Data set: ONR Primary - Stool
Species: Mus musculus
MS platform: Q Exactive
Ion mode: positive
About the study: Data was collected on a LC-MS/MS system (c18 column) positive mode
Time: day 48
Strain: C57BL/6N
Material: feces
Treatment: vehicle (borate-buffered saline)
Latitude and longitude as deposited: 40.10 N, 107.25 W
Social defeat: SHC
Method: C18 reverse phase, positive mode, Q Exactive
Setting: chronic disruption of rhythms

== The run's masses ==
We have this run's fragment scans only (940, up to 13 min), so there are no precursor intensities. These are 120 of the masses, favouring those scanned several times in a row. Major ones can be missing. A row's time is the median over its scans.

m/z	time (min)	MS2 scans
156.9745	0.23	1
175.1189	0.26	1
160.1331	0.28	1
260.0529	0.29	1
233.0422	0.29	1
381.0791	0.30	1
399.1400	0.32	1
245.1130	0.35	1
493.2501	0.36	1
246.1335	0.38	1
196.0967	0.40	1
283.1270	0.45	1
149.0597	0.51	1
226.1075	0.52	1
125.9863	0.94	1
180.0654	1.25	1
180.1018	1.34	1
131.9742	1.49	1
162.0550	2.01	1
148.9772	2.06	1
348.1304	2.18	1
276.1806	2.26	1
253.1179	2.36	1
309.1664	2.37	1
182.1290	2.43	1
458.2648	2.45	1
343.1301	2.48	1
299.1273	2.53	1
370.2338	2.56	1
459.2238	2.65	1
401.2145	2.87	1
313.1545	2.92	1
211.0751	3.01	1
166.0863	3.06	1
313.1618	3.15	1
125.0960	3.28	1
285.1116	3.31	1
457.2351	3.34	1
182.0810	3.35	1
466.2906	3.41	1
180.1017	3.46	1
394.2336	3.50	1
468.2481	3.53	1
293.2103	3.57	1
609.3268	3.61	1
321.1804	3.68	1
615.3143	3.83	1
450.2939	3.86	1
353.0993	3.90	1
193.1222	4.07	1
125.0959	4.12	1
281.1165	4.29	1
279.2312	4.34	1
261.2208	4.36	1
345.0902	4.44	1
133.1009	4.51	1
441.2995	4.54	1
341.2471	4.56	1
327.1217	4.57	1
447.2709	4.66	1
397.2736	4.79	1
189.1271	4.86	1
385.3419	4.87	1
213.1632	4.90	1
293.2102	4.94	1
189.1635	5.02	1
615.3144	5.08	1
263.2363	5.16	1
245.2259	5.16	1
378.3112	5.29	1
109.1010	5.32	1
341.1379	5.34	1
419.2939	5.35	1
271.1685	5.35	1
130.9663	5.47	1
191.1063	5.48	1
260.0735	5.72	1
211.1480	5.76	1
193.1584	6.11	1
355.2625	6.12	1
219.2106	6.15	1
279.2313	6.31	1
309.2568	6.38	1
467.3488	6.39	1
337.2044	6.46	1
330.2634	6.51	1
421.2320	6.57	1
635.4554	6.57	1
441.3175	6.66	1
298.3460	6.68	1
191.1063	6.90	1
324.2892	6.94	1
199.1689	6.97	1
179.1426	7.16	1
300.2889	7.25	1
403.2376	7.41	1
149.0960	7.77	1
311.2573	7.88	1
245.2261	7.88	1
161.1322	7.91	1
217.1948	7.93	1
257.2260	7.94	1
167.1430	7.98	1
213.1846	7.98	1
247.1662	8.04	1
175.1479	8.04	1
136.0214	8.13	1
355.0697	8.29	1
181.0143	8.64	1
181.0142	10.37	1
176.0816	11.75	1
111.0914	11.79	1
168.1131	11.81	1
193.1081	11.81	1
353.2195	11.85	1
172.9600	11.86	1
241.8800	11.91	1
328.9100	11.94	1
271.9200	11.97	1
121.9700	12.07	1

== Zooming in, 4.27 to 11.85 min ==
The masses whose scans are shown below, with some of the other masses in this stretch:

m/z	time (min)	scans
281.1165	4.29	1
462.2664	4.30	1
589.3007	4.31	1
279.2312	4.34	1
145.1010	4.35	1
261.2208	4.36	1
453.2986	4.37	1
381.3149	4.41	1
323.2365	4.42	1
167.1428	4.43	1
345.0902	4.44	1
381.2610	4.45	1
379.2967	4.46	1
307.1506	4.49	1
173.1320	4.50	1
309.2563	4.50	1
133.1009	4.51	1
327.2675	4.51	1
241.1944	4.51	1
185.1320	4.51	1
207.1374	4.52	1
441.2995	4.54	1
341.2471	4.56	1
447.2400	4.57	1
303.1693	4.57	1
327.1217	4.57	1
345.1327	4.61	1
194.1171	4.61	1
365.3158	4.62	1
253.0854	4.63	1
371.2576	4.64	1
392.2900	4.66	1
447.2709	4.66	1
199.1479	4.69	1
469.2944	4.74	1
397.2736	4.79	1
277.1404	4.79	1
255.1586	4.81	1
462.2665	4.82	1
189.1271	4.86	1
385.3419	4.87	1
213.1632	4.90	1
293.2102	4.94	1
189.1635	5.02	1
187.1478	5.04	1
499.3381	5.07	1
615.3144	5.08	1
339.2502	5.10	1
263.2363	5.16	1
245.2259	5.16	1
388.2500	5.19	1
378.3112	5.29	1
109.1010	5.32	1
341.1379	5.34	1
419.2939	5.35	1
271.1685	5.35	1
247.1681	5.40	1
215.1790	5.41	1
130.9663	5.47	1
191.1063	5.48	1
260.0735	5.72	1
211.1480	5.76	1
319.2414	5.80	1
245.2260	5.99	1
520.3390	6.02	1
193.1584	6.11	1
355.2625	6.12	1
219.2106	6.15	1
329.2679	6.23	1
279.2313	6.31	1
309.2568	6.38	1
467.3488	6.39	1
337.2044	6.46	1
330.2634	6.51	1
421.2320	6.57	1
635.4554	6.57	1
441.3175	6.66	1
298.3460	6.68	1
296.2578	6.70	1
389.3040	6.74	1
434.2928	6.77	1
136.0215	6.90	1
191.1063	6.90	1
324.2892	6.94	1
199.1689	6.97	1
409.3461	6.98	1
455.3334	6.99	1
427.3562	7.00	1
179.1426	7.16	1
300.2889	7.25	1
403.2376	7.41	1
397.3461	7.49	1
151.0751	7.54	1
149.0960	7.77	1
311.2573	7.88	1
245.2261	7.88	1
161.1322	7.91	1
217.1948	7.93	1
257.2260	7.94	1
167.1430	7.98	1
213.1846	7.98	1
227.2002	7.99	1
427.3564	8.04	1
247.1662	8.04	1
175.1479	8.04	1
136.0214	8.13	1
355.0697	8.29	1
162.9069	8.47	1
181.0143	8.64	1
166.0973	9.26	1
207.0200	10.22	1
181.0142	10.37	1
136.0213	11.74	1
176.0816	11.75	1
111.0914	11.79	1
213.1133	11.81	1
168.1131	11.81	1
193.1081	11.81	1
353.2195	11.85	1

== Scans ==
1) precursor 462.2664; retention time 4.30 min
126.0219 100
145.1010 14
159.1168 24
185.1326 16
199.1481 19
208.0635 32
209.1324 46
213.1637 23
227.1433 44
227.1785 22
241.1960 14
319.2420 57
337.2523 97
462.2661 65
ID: Ion formula probably C26H40NO4S+.
Annotated peaks:
462.2661 = C26H40NO4S+ precursor
337.2523 = C24H33O+ (loss of C2H7NO3S)
319.2420 = C24H31+
241.1960 = C18H25+
227.1785 = C17H23+
227.1433 = C16H19O+
213.1637 = C16H21+
209.1324 = C16H17+
208.0635 = C7H14NO4S+
199.1481 = C15H19+
185.1326 = C14H17+
159.1168 = C12H15+
145.1010 = C11H13+
126.0219 = C2H8NO3S+

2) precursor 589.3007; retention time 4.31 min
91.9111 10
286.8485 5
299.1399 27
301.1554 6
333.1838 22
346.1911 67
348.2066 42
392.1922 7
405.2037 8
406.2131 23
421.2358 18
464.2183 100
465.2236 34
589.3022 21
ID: Likely formula C33H40N4O6 ([M+H]+, ion C33H41N4O6+).
Ranked candidates for C33H40N4O6 [M+H]+:
CC=C1C(=CC2=NC(=Cc3[nH]c(CC4NC(=O)C(CC)=C4C)c(C)c3CCC(=O)O)C(CCC(=O)O)=C2C)NC(=O)C1C (in silico) 0.10
something else 0.90
Annotated peaks:
589.3022 = C33H41N4O6+ precursor
464.2183 = C26H30N3O5+ (loss of C7H11NO)
406.2131 = C24H28N3O3+ (loss of C9H13NO3)
405.2037 = C21H29N2O6+ (loss of C12H12N2)
348.2066 = C22H26N3O+
346.1911 = C22H24N3O+
333.1838 = C23H25O2+
301.1554 = C17H21N2O3+
299.1399 = C17H19N2O3+

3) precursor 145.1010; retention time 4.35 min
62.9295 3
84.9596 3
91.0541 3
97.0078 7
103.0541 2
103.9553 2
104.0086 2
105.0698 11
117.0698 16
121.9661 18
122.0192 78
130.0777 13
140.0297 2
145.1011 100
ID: The ion is C11H13+. This scan alone may not settle the call.

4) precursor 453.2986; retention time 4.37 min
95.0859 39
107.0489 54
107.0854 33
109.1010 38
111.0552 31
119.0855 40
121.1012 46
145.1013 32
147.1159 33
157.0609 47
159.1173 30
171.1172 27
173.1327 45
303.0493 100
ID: By mass alone: 173.1327 C13H17+, 171.1172 C13H15+, 159.1173 C12H15+, 157.0609 C6H9N2O3+, 145.1013 C11H13+, 121.1012 C9H13+, 119.0855 C9H11+, 111.0552 C5H7N2O+, 109.1010 C8H13+, 107.0854 C8H11+, 95.0859 C7H11+. No formula scored well. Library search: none.

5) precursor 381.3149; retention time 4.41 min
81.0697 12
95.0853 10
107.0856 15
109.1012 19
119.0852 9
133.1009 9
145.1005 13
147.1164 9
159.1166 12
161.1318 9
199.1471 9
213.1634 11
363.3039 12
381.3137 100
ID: Level 3: related to the [M+H-H2O]+ ion of 22R-hydroxycholesterol (LMST01010086), CC(C)CCC(O)C(C)C1CCC2C3CC=C4CC(O)CCC4(C)C3CCC12C, with -H4 (-4.0313 Da). That gives C27H41O+. The scaffold is a hypothesis.
Annotated peaks:
381.3137 = C27H41O+ precursor
363.3039 = C27H39+ (loss of H2O)
213.1634 = C16H21+ (loss of C11H20O)
199.1471 = C15H19+ (loss of C12H22O)
161.1318 = C12H17+
159.1166 = C12H15+
147.1164 = C11H15+
145.1005 = C11H13+
133.1009 = C10H13+
119.0852 = C9H11+
109.1012 = C8H13+
107.0856 = C8H11+
95.0853 = C7H11+
81.0697 = C6H9+

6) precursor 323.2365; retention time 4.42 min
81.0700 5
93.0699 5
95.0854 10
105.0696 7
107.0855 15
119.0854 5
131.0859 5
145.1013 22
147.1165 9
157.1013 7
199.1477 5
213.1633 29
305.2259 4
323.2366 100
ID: The ion is C23H31O+.
Annotated peaks:
323.2366 = C23H31O+ precursor
305.2259 = C23H29+ (loss of H2O)
213.1633 = C16H21+ (loss of C7H10O)
199.1477 = C15H19+ (loss of C8H12O)
157.1013 = C12H13+ (loss of C11H18O)
147.1165 = C11H15+ (loss of C12H16O)
145.1013 = C11H13+ (loss of C12H18O)
131.0859 = C10H11+ (loss of C13H20O)
119.0854 = C9H11+
107.0855 = C8H11+
105.0696 = C8H9+
95.0854 = C7H11+
93.0699 = C7H9+
81.0700 = C6H9+

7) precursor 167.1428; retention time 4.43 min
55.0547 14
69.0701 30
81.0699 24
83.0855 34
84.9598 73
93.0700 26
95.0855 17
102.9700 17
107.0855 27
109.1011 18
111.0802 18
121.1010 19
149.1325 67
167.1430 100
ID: The ion is C11H19O+.
Annotated peaks:
167.1430 = C11H19O+ precursor
149.1325 = C11H17+ (loss of H2O)
121.1010 = C9H13+ (loss of C2H6O)
111.0802 = C7H11O+ (loss of C4H8)
109.1011 = C8H13+ (loss of C3H6O)
107.0855 = C8H11+ (loss of C3H8O)
95.0855 = C7H11+ (loss of C4H8O)
93.0700 = C7H9+ (loss of C4H10O)
83.0855 = C6H11+ (loss of C5H8O)
81.0699 = C6H9+ (loss of C5H10O)
69.0701 = C5H9+ (loss of C6H10O)
55.0547 = C4H7+ (loss of C7H12O)

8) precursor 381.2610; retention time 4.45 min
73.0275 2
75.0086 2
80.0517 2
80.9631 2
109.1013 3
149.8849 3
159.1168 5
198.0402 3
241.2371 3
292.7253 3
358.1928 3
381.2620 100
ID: Ion formula probably C20H38NaO5+. This scan alone may not settle the call.

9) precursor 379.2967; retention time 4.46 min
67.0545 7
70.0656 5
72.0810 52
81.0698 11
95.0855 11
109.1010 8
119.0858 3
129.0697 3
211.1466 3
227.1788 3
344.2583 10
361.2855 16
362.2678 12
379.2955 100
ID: The ion is C22H39N2O3+. This scan alone may not settle the call.
Annotated peaks:
379.2955 = C22H39N2O3+ precursor
362.2678 = C22H36NO3+ (loss of NH3)
361.2855 = C22H37N2O2+ (loss of H2O)
344.2583 = C22H34NO2+ (loss of H2O + NH3)
129.0697 = C10H9+
119.0858 = C9H11+
109.1010 = C8H13+
95.0855 = C7H11+
81.0698 = C6H9+
72.0810 = C4H10N+
70.0656 = C4H8N+
67.0545 = C5H7+

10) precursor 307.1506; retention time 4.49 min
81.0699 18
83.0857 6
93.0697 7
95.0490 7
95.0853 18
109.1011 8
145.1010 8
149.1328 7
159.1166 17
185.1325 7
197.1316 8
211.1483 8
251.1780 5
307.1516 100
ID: Ion formula probably C15H24NaO5+.
Annotated peaks:
307.1516 = C15H24NaO5+ precursor
185.1325 = C14H17+
159.1166 = C12H15+
149.1328 = C11H17+ (loss of C4H7NaO5)
145.1010 = C11H13+
109.1011 = C8H13+ (loss of C7H11NaO5)
95.0853 = C7H11+
95.0490 = C6H7O+
93.0697 = C7H9+
83.0857 = C6H11+
81.0699 = C6H9+

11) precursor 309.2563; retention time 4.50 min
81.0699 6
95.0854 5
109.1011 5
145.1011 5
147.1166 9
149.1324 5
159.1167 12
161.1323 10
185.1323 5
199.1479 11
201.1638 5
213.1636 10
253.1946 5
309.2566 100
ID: Ion formula probably C23H33+. Another ion of the same compound would help confirm this.
Annotated peaks:
309.2566 = C23H33+ precursor
253.1946 = C19H25+ (loss of C4H8)
213.1636 = C16H21+ (loss of C7H12)
201.1638 = C15H21+ (loss of C8H12)
199.1479 = C15H19+ (loss of C8H14)
185.1323 = C14H17+ (loss of C9H16)
161.1323 = C12H17+ (loss of C11H16)
159.1167 = C12H15+ (loss of C11H18)
149.1324 = C11H17+ (loss of C12H16)
147.1166 = C11H15+ (loss of C12H18)
145.1011 = C11H13+ (loss of C12H20)
109.1011 = C8H13+
95.0854 = C7H11+
81.0699 = C6H9+

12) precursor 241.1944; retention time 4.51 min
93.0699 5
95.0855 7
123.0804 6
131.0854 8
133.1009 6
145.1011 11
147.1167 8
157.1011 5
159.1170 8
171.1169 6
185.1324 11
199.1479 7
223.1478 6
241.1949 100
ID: Likely formula C18H28O2 ([M+H-2H2O]+, ion C18H25+).
Ranked candidates:
19 norandrosterone, CC12CCC3C4CCC(O)CC4CCC3C1CCC2=O as [M+H-2H2O]+ 0.26
CC1=C2CCC3C4=C(CCC3C2CC1)CC(O)CC4 as [M+H-H2O]+ 0.08
CC12CCC3C4=C(CCCC4)CCC3C1CCC2=O as [M+H-H2O]+ 0.03
something else 0.63
Annotated peaks:
241.1949 = C18H25+ precursor
199.1479 = C15H19+ (loss of C3H6)
185.1324 = C14H17+ (loss of C4H8)
171.1169 = C13H15+ (loss of C5H10)
159.1170 = C12H15+ (loss of C6H10)
157.1011 = C12H13+ (loss of C6H12)
147.1167 = C11H15+ (loss of C7H10)
145.1011 = C11H13+ (loss of C7H12)
133.1009 = C10H13+ (loss of C8H12)
131.0854 = C10H11+ (loss of C8H14)
95.0855 = C7H11+ (loss of C11H14)
93.0699 = C7H9+ (loss of C11H16)

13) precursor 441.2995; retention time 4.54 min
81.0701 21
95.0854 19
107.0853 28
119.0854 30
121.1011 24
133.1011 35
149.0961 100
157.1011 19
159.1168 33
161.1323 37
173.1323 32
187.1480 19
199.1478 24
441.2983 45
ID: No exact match. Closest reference: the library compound, CC1(C(=O)O)CCC2(C)CCC3(C)C(=C2C1)CC(=O)C1C2(C)CCC(=O)C(C)(C)C2CCC13C ([M+H]+ 469.3312), shifted by -28.0313 (-C2H4). Ion C28H41O4+, neutral C28H40O4. Treat the relationship as a lead only.
Annotated peaks:
441.2983 = C28H41O4+ precursor
199.1478 = C15H19+
187.1480 = C14H19+
173.1323 = C13H17+
161.1323 = C12H17+
159.1168 = C12H15+
157.1011 = C12H13+
149.0961 = C10H13O+
133.1011 = C10H13+
121.1011 = C9H13+
119.0854 = C9H11+
107.0853 = C8H11+
95.0854 = C7H11+
81.0701 = C6H9+

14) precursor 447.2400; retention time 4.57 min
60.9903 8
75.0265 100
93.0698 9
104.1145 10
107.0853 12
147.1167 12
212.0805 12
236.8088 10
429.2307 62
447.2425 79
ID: Mass differences fit H2O to 429.2307. By mass alone: 147.1167 C11H15+, 107.0853 C8H11+, 93.0698 C7H9+. No formula scored well. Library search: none.

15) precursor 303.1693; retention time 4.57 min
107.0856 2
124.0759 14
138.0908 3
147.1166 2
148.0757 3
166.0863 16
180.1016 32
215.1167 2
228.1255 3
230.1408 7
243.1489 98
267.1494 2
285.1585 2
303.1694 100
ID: Tentatively CCC1=C(C)C(=O)NC1=Cc1[nH]c(C)c(CCC(=O)O)c1C or a related isomer (C17H22N2O3, [M+H]+).
Ranked candidates for C17H22N2O3 [M+H]+:
CCC1=C(C)C(=O)NC1=Cc1[nH]c(C)c(CCC(=O)O)c1C 0.29
CCC1=C(CC)C(=Cc2[nH]cc(CCC(=O)O)c2C)NC1=O 0.05
CCC1=C(C)C(=O)NC1=Cc1cc(C)c(CCCC(=O)O)[nH]1 0.04
something else 0.62
Annotated peaks:
303.1694 = C17H23N2O3+ precursor
243.1489 = C15H19N2O+ (loss of C2H4O2)
180.1016 = C10H14NO2+ (loss of C7H9NO)
166.0863 = C9H12NO2+ (loss of C8H11NO)
124.0759 = C7H10NO+ (loss of C10H13NO2)

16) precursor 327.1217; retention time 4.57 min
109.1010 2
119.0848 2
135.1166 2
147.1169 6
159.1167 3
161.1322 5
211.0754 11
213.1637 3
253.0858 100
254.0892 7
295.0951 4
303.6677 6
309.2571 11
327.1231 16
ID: Likely formula C19H18O5 ([M+H]+, ion C19H19O5+).
Annotated peaks:
327.1231 = C19H19O5+ precursor
295.0951 = C18H15O4+ (loss of CH4O)
253.0858 = C16H13O3+ (loss of C3H6O2)
211.0754 = C14H11O2+ (loss of C5H8O3)
147.1169 = C11H15+ (loss of C8H4O5)

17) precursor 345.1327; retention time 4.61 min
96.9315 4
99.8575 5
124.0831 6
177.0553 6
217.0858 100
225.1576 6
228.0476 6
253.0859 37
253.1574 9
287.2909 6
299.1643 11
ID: The ion is C19H21O6+.
Annotated peaks:
253.0859 = C16H13O3+ (loss of C3H8O3)
217.0858 = C13H13O3+ (loss of C6H8O3)
177.0553 = C10H9O3+ (loss of C9H12O3)

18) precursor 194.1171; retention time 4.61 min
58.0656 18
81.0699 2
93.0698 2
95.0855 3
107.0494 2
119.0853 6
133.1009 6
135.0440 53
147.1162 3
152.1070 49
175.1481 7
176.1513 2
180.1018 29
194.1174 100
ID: Ion formula probably C11H16NO2+.
Annotated peaks:
194.1174 = C11H16NO2+ precursor
180.1018 = C10H14NO2+ (loss of CH2)
152.1070 = C9H14NO+ (loss of C2H2O)
135.0440 = C8H7O2+ (loss of C3H9N)
133.1009 = C10H13+ (loss of CH3NO2)
119.0853 = C9H11+ (loss of C2H5NO2)
95.0855 = C7H11+ (loss of C4H5NO2)
93.0698 = C7H9+ (loss of C4H7NO2)
58.0656 = C3H8N+ (loss of C8H8O2)

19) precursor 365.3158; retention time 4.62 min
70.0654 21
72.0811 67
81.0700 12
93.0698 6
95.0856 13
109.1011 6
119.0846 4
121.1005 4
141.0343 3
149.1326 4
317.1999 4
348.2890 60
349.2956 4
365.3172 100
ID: A weak lead: FA 18:3;O amide of putrescine, C22H40N2O2, [M+H]+.
Annotated peaks:
365.3172 = C22H41N2O2+ precursor
348.2890 = C22H38NO2+ (loss of NH3)
149.1326 = C11H17+
121.1005 = C9H13+
119.0846 = C9H11+
109.1011 = C8H13+
95.0856 = C7H11+
93.0698 = C7H9+
81.0700 = C6H9+
72.0811 = C4H10N+
70.0654 = C4H8N+

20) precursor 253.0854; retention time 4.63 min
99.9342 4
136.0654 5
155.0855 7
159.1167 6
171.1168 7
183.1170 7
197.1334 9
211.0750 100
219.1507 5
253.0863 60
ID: Likely formula C16H12O3 ([M+H]+, ion C16H13O3+). This scan alone may not settle the call.
Annotated peaks:
253.0863 = C16H13O3+ precursor
211.0750 = C14H11O2+ (loss of C2H2O)
155.0855 = C12H11+ (loss of C4H2O3)

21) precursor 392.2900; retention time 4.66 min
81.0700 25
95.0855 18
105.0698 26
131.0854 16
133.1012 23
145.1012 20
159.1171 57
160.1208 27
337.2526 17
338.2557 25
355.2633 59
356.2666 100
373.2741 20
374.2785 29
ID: By mass alone: 159.1171 C12H15+, 145.1012 C11H13+, 133.1012 C10H13+, 131.0854 C10H11+, 105.0698 C8H9+, 95.0855 C7H11+, 81.0700 C6H9+. No formula scored well. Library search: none.

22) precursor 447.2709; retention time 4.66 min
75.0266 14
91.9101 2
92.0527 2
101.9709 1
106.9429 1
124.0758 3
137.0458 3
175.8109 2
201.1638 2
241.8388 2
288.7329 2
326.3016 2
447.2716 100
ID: Ion formula probably C24H40NaO6+. This scan alone may not settle the call.

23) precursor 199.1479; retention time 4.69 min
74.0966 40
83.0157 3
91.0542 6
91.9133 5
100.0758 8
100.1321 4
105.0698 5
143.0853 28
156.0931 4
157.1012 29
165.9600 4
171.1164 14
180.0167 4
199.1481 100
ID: The ion is C15H19+.
Annotated peaks:
199.1481 = C15H19+ precursor
171.1164 = C13H15+ (loss of C2H4)
157.1012 = C12H13+ (loss of C3H6)
143.0853 = C11H11+ (loss of C4H8)
105.0698 = C8H9+ (loss of C7H10)
91.0542 = C7H7+ (loss of C8H12)

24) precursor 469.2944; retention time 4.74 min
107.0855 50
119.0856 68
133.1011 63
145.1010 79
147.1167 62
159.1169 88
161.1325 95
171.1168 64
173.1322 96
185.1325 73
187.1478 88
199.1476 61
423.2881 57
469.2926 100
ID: The ion is C29H41O5+.
Annotated peaks:
469.2926 = C29H41O5+ precursor
423.2881 = C28H39O3+ (loss of CH2O2)
199.1476 = C15H19+
187.1478 = C14H19+
185.1325 = C14H17+
173.1322 = C13H17+
171.1168 = C13H15+
161.1325 = C12H17+
159.1169 = C12H15+
147.1167 = C11H15+
145.1010 = C11H13+
133.1011 = C10H13+
119.0856 = C9H11+
107.0855 = C8H11+

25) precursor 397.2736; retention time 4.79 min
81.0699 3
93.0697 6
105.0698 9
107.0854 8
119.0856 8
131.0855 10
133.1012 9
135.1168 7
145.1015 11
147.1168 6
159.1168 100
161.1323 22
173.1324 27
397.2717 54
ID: Ion formula probably C26H37O3+.
Annotated peaks:
397.2717 = C26H37O3+ precursor
173.1324 = C13H17+
161.1323 = C12H17+
159.1168 = C12H15+
147.1168 = C11H15+
145.1015 = C11H13+
135.1168 = C10H15+
133.1012 = C10H13+
131.0855 = C10H11+
119.0856 = C9H11+
107.0854 = C8H11+
105.0698 = C8H9+
93.0697 = C7H9+

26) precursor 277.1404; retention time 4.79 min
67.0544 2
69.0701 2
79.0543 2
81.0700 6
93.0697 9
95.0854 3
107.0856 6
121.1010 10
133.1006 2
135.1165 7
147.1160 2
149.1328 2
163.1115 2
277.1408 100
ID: Likely formula C14H22O4 ([M+Na]+, ion C14H22NaO4+).
Annotated peaks:
277.1408 = C14H22NaO4+ precursor
163.1115 = C11H15O+ (loss of C3H7NaO3)
149.1328 = C11H17+ (loss of C3H5NaO4)
147.1160 = C11H15+ (loss of C3H7NaO4)
135.1165 = C10H15+ (loss of C4H7NaO4)
133.1006 = C10H13+ (loss of C4H9NaO4)
121.1010 = C9H13+ (loss of C5H9NaO4)
107.0856 = C8H11+ (loss of C6H11NaO4)
95.0854 = C7H11+ (loss of C7H11NaO4)
93.0697 = C7H9+ (loss of C7H13NaO4)
81.0700 = C6H9+ (loss of C8H13NaO4)
79.0543 = C6H7+ (loss of C8H15NaO4)
69.0701 = C5H9+
67.0544 = C5H7+

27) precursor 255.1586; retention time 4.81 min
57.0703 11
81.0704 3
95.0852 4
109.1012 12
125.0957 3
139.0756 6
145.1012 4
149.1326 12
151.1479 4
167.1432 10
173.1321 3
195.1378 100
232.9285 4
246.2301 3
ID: Appears at about the same time as scan 26, and the two masses fit one molecule, C14H22O4, as [M+Na]+ there and [M+H]+ here. That would make the ion C14H23O4+.
Annotated peaks:
195.1378 = C12H19O2+ (loss of C2H4O2)
167.1432 = C11H19O+ (loss of C3H4O3)
149.1326 = C11H17+ (loss of C3H6O4)
139.0756 = C8H11O2+ (loss of C6H12O2)
109.1012 = C8H13+ (loss of C6H10O4)
95.0852 = C7H11+ (loss of C7H12O4)
57.0703 = C4H9+ (loss of C10H14O4)

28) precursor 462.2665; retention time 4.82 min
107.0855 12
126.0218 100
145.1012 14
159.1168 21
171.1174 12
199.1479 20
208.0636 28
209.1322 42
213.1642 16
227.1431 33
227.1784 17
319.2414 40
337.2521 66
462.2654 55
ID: Ion formula probably C26H40NO4S+.
Annotated peaks:
462.2654 = C26H40NO4S+ precursor
337.2521 = C24H33O+ (loss of C2H7NO3S)
319.2414 = C24H31+
227.1784 = C17H23+
227.1431 = C16H19O+
213.1642 = C16H21+
209.1322 = C16H17+
208.0636 = C7H14NO4S+
199.1479 = C15H19+
171.1174 = C13H15+
159.1168 = C12H15+
145.1012 = C11H13+
126.0218 = C2H8NO3S+
107.0855 = C8H11+

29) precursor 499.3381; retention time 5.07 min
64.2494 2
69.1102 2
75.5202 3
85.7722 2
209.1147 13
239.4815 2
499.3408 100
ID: Ion formula probably C29H48NaO5+. This scan alone may not settle the call.
Annotated peaks:
499.3408 = C29H48NaO5+ precursor
209.1147 = C10H18NaO3+

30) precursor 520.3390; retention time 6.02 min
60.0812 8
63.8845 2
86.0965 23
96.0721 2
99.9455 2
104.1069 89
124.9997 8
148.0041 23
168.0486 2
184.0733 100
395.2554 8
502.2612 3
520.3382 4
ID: Fragments are those of a lysophosphatidylcholine. Mass fits LPC 18:2, C26H50NO7P, as [M+H]+. Double-bond position and branching are not determined.
Annotated peaks:
520.3382 = C26H51NO7P+ precursor
395.2554 = C19H40O6P+ (loss of C7H11NO)
184.0733 = C5H15NO4P+
124.9997 = C2H6O4P+
104.1069 = C5H14NO+
86.0965 = C5H12N+
60.0812 = C3H10N+

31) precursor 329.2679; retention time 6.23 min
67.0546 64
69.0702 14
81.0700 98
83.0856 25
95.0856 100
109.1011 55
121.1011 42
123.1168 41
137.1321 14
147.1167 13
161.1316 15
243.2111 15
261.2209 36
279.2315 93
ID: Likely formula C19H36O4 ([M+H]+, ion C19H37O4+).
Annotated peaks:
279.2315 = C18H31O2+
261.2209 = C18H29O+
243.2111 = C18H27+
161.1316 = C12H17+
147.1167 = C11H15+
137.1321 = C10H17+ (loss of C9H20O4)
123.1168 = C9H15+
121.1011 = C9H13+
109.1011 = C8H13+
95.0856 = C7H11+
83.0856 = C6H11+
81.0700 = C6H9+
69.0702 = C5H9+
67.0546 = C5H7+

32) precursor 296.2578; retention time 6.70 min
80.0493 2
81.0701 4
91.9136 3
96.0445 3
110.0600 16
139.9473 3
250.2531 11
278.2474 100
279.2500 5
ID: Likely formula C18H33NO2 ([M+H]+, ion C18H34NO2+).
Annotated peaks:
278.2474 = C18H32NO+ (loss of H2O)
250.2531 = C17H32N+ (loss of CH2O2)
110.0600 = C6H8NO+ (loss of C12H26O)
81.0701 = C6H9+

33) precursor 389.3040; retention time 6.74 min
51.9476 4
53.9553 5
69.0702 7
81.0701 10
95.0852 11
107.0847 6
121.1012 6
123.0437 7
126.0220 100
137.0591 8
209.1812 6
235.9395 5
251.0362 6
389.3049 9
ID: By mass alone: 121.1012 C9H13+, 95.0852 C7H11+, 81.0701 C6H9+, 69.0702 C5H9+. No formula scored well. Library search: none.

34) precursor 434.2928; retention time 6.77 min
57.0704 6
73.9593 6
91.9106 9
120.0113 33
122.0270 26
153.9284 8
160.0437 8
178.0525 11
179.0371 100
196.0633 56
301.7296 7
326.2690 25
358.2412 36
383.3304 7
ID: Likely formula C22H43NO5S ([M+H]+, ion C22H44NO5S+).
Ranked candidates for C22H43NO5S [M+H]+:
CCCCCCCCCCCCCCCC(=O)NC(CSCC(O)CO)C(=O)O 0.50
CCCCCCCCCCCCCCCC(=O)NC(CSC(CO)CO)C(=O)O 0.09
something else 0.41
Annotated peaks:
358.2412 = C19H36NO3S+ (loss of C3H8O2)
326.2690 = C19H36NO3+ (loss of C3H8O2S)
196.0633 = C6H14NO4S+
179.0371 = C6H11O4S+
178.0525 = C6H12NO3S+
122.0270 = C3H8NO2S+
120.0113 = C3H6NO2S+
57.0704 = C4H9+

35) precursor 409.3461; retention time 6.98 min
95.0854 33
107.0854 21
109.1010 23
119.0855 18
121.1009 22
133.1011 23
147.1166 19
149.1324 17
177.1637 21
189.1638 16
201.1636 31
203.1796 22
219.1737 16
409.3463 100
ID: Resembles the [M+H-H2O]+ spectrum of 3-Hydroxy-11-ursen-28,13-olide (CC1CCC23CCC4(C)C5(C)CCC6C(C)(C)C(O)CCC6(C)C5C=CC4(OC2=O)C3C1C, m/z 437.3414); the precursor differs by -CO. Ion formula C29H45O+. The link is tentative.
Annotated peaks:
409.3463 = C29H45O+ precursor
219.1737 = C15H23O+ (loss of C14H22)
203.1796 = C15H23+
201.1636 = C15H21+
189.1638 = C14H21+
177.1637 = C13H21+
149.1324 = C11H17+
147.1166 = C11H15+
133.1011 = C10H13+
121.1009 = C9H13+
119.0855 = C9H11+
109.1010 = C8H13+
107.0854 = C8H11+
95.0854 = C7H11+

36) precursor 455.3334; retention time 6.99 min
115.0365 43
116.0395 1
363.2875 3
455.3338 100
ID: Likely formula C24H48O6 ([M+Na]+, ion C24H48NaO6+). Class: Fatty Acyls.
Annotated peaks:
455.3338 = C24H48NaO6+ precursor
115.0365 = C3H8NaO3+

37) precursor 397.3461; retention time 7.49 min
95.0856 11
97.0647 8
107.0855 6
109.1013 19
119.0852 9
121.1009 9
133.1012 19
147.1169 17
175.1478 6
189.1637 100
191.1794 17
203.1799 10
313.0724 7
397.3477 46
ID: The ion is C28H45O+.
Annotated peaks:
397.3477 = C28H45O+ precursor
203.1799 = C15H23+ (loss of C13H22O)
191.1794 = C14H23+
189.1637 = C14H21+
175.1478 = C13H19+
147.1169 = C11H15+
133.1012 = C10H13+
121.1009 = C9H13+
119.0852 = C9H11+
109.1013 = C8H13+
107.0855 = C8H11+
97.0647 = C6H9O+
95.0856 = C7H11+

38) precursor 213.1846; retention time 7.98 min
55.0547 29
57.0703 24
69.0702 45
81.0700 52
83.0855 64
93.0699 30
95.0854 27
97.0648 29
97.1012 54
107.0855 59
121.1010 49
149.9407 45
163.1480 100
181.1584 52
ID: The ion is C13H25O2+.
Ranked candidates for C13H26O3 [M+H-H2O]+:
methyl 5-hydroxydodecanoate, CCCCCCCC(O)CCCC(=O)OC 0.07
methyl 10-hydroxydodecanoate, CCC(O)CCCCCCCCC(=O)OC 0.05
methyl 4-hydroxydodecanoate, CCCCCCCCC(O)CCC(=O)OC 0.03
something else 0.85
Annotated peaks:
181.1584 = C12H21O+ (loss of CH4O)
163.1480 = C12H19+
107.0855 = C8H11+
97.1012 = C7H13+ (loss of C6H12O2)
97.0648 = C6H9O+ (loss of C7H16O)
95.0854 = C7H11+ (loss of C6H14O2)
93.0699 = C7H9+
83.0855 = C6H11+ (loss of C7H14O2)
81.0700 = C6H9+ (loss of C7H16O2)
69.0702 = C5H9+ (loss of C8H16O2)
57.0703 = C4H9+ (loss of C9H16O2)
55.0547 = C4H7+ (loss of C9H18O2)

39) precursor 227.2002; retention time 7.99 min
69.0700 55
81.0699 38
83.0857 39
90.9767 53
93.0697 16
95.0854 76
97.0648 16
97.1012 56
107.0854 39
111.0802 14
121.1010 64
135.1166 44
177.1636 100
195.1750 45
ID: The ion is C14H27O2+. Class: Fatty Acyls.
Annotated peaks:
195.1750 = C13H23O+ (loss of CH4O)
177.1636 = C13H21+
121.1010 = C9H13+
111.0802 = C7H11O+ (loss of C7H16O)
107.0854 = C8H11+
97.1012 = C7H13+ (loss of C7H14O2)
97.0648 = C6H9O+ (loss of C8H18O)
95.0854 = C7H11+ (loss of C7H16O2)
93.0697 = C7H9+
83.0857 = C6H11+ (loss of C8H16O2)
81.0699 = C6H9+ (loss of C8H18O2)
69.0700 = C5H9+ (loss of C9H18O2)

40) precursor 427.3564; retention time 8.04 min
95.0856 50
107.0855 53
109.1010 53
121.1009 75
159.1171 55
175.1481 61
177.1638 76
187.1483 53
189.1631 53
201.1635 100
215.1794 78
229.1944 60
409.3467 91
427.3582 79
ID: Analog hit: Maslinic acid | CC1(C)CCC2(C(=O)O)CCC3(C)C(=CCC4C5(C)CC(O)C(O)C(C)(C)C5CCC43C)C2C1 | [M+H-H2O]+ | delta -27.9949 | -CO. That gives C29H47O2+. The formula is firmer than the structure.
Annotated peaks:
427.3582 = C29H47O2+ precursor
409.3467 = C29H45O+ (loss of H2O)
229.1944 = C17H25+ (loss of C12H22O2)
215.1794 = C16H23+
201.1635 = C15H21+
189.1631 = C14H21+
187.1483 = C14H19+
175.1481 = C13H19+
159.1171 = C12H15+
121.1009 = C9H13+
109.1010 = C8H13+
107.0855 = C8H11+
95.0856 = C7H11+

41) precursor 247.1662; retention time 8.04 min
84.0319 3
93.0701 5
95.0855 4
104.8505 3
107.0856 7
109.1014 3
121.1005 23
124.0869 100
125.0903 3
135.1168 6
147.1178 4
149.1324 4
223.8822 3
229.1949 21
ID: The ion is C12H19N6+.
Annotated peaks:
124.0869 = C6H10N3+ (loss of C6H9N3)
107.0856 = C8H11+ (loss of C4H8N6)
93.0701 = C7H9+ (loss of C5H10N6)

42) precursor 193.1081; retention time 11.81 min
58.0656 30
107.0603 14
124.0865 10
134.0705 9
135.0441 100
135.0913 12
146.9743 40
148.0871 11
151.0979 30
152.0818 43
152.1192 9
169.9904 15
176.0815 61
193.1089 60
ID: Ion formula probably C9H13N4O+.
Annotated peaks:
193.1089 = C9H13N4O+ precursor
176.0815 = C9H10N3O+ (loss of NH3)
152.0818 = C7H10N3O+ (loss of C2H3N)
151.0979 = C7H11N4+ (loss of C2H2O)
148.0871 = C8H10N3+ (loss of CH3NO)
135.0913 = C8H11N2+ (loss of CH2N2O)
134.0705 = C7H8N3+ (loss of C2H5NO)
124.0865 = C6H10N3+ (loss of C3H3NO)
107.0603 = C6H7N2+ (loss of C3H6N2O)
58.0656 = C3H8N+ (loss of C6H5N3O)

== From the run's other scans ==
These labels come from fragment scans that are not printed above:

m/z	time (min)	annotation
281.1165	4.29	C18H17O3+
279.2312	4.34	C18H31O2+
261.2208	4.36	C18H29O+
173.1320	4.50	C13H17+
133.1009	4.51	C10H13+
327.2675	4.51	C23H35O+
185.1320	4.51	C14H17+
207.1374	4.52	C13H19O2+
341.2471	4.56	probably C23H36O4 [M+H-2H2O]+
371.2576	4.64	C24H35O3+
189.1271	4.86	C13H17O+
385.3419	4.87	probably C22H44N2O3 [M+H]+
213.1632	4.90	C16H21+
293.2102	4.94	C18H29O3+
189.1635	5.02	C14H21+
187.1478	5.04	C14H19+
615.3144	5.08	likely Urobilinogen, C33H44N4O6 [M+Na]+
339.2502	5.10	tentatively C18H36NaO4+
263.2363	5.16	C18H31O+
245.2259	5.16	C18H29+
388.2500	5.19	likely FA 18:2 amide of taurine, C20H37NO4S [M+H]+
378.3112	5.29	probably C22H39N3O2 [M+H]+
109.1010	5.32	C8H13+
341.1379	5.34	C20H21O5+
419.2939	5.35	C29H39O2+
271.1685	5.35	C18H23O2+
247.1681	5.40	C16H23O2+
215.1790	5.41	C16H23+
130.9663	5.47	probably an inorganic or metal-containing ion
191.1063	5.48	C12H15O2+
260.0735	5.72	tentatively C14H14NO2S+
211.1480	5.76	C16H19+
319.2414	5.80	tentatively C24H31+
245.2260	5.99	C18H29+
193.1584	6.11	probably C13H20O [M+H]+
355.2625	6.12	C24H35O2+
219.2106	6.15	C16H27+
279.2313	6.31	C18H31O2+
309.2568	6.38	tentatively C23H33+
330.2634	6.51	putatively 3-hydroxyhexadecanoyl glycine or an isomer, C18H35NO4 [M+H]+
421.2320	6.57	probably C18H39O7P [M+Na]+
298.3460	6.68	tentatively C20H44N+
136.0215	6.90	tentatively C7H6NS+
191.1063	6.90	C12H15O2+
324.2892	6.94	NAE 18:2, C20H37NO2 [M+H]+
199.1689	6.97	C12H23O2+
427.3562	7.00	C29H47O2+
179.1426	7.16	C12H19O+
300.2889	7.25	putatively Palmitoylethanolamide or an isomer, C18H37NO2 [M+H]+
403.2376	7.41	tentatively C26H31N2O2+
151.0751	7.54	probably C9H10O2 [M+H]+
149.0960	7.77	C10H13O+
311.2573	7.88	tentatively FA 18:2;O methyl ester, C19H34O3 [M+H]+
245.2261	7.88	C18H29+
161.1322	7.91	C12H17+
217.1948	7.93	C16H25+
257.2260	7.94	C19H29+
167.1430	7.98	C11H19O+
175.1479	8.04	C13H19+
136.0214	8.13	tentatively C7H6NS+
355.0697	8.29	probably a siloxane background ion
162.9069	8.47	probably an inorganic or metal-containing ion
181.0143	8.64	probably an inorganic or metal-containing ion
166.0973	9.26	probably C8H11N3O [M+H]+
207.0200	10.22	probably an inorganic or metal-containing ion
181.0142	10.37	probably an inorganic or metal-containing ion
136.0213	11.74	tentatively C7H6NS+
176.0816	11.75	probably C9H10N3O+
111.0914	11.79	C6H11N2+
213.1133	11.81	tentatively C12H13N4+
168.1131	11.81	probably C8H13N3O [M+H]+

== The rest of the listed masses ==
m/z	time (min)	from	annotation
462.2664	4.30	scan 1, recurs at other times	tentatively C26H40NO4S+ (perhaps background, or a peak's tail)
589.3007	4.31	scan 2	probably C33H40N4O6 [M+H]+
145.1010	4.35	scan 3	probably C11H13+
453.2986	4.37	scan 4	unknown
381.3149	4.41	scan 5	C27H41O+
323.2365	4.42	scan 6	C23H31O+
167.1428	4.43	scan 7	C11H19O+
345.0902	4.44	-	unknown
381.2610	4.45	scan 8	tentatively C20H38NaO5+
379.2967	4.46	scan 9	probably C22H39N2O3+
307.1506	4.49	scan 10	tentatively C15H24NaO5+
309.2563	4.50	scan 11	tentatively C23H33+
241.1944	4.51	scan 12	probably C18H28O2 [M+H-2H2O]+
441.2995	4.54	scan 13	probably C28H40O4 [M+H]+
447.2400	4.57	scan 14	unknown
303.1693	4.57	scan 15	tentatively CCC1=C(C)C(=O)NC1=Cc1[nH]c(C)c(CCC(=O)O)c1C or an isomer, C17H22N2O3 [M+H]+
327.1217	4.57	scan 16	probably C19H18O5 [M+H]+
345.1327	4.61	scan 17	C19H21O6+
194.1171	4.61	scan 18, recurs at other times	tentatively C11H16NO2+ (perhaps background, or a peak's tail)
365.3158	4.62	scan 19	tentatively FA 18:3;O amide of putrescine, C22H40N2O2 [M+H]+
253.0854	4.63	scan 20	probably C16H12O3 [M+H]+
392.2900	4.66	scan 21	unknown
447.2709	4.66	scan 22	tentatively C24H40NaO6+
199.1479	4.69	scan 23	C15H19+
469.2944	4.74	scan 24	C29H41O5+
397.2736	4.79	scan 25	tentatively C26H37O3+
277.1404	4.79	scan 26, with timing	probably [M+Na]+ of the molecule that gives 255.1586 (C14H22O4)
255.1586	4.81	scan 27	probably C14H22O4 [M+H]+
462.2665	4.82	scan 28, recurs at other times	tentatively C26H40NO4S+ (perhaps background, or a peak's tail)
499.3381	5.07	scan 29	tentatively C29H48NaO5+
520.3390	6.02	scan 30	LPC 18:2, C26H50NO7P [M+H]+
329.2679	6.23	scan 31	probably C19H36O4 [M+H]+
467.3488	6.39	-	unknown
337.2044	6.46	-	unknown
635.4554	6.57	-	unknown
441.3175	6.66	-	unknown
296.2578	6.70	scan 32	probably C18H33NO2 [M+H]+
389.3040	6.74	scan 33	unknown
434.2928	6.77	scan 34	probably C22H43NO5S [M+H]+
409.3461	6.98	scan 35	C29H45O+
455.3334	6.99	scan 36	probably C24H48O6 [M+Na]+
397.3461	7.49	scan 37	C28H45O+
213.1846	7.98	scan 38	C13H25O2+
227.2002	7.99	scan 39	C14H27O2+
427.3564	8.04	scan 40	C29H47O2+
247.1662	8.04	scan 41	C12H19N6+
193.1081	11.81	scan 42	tentatively C9H13N4O+
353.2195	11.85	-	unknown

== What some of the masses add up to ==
- At 4.81 min, 2 masses probably come from one molecule, C14H22O4: 255.1586 [M+H]+ and 277.1404 [M+Na]+.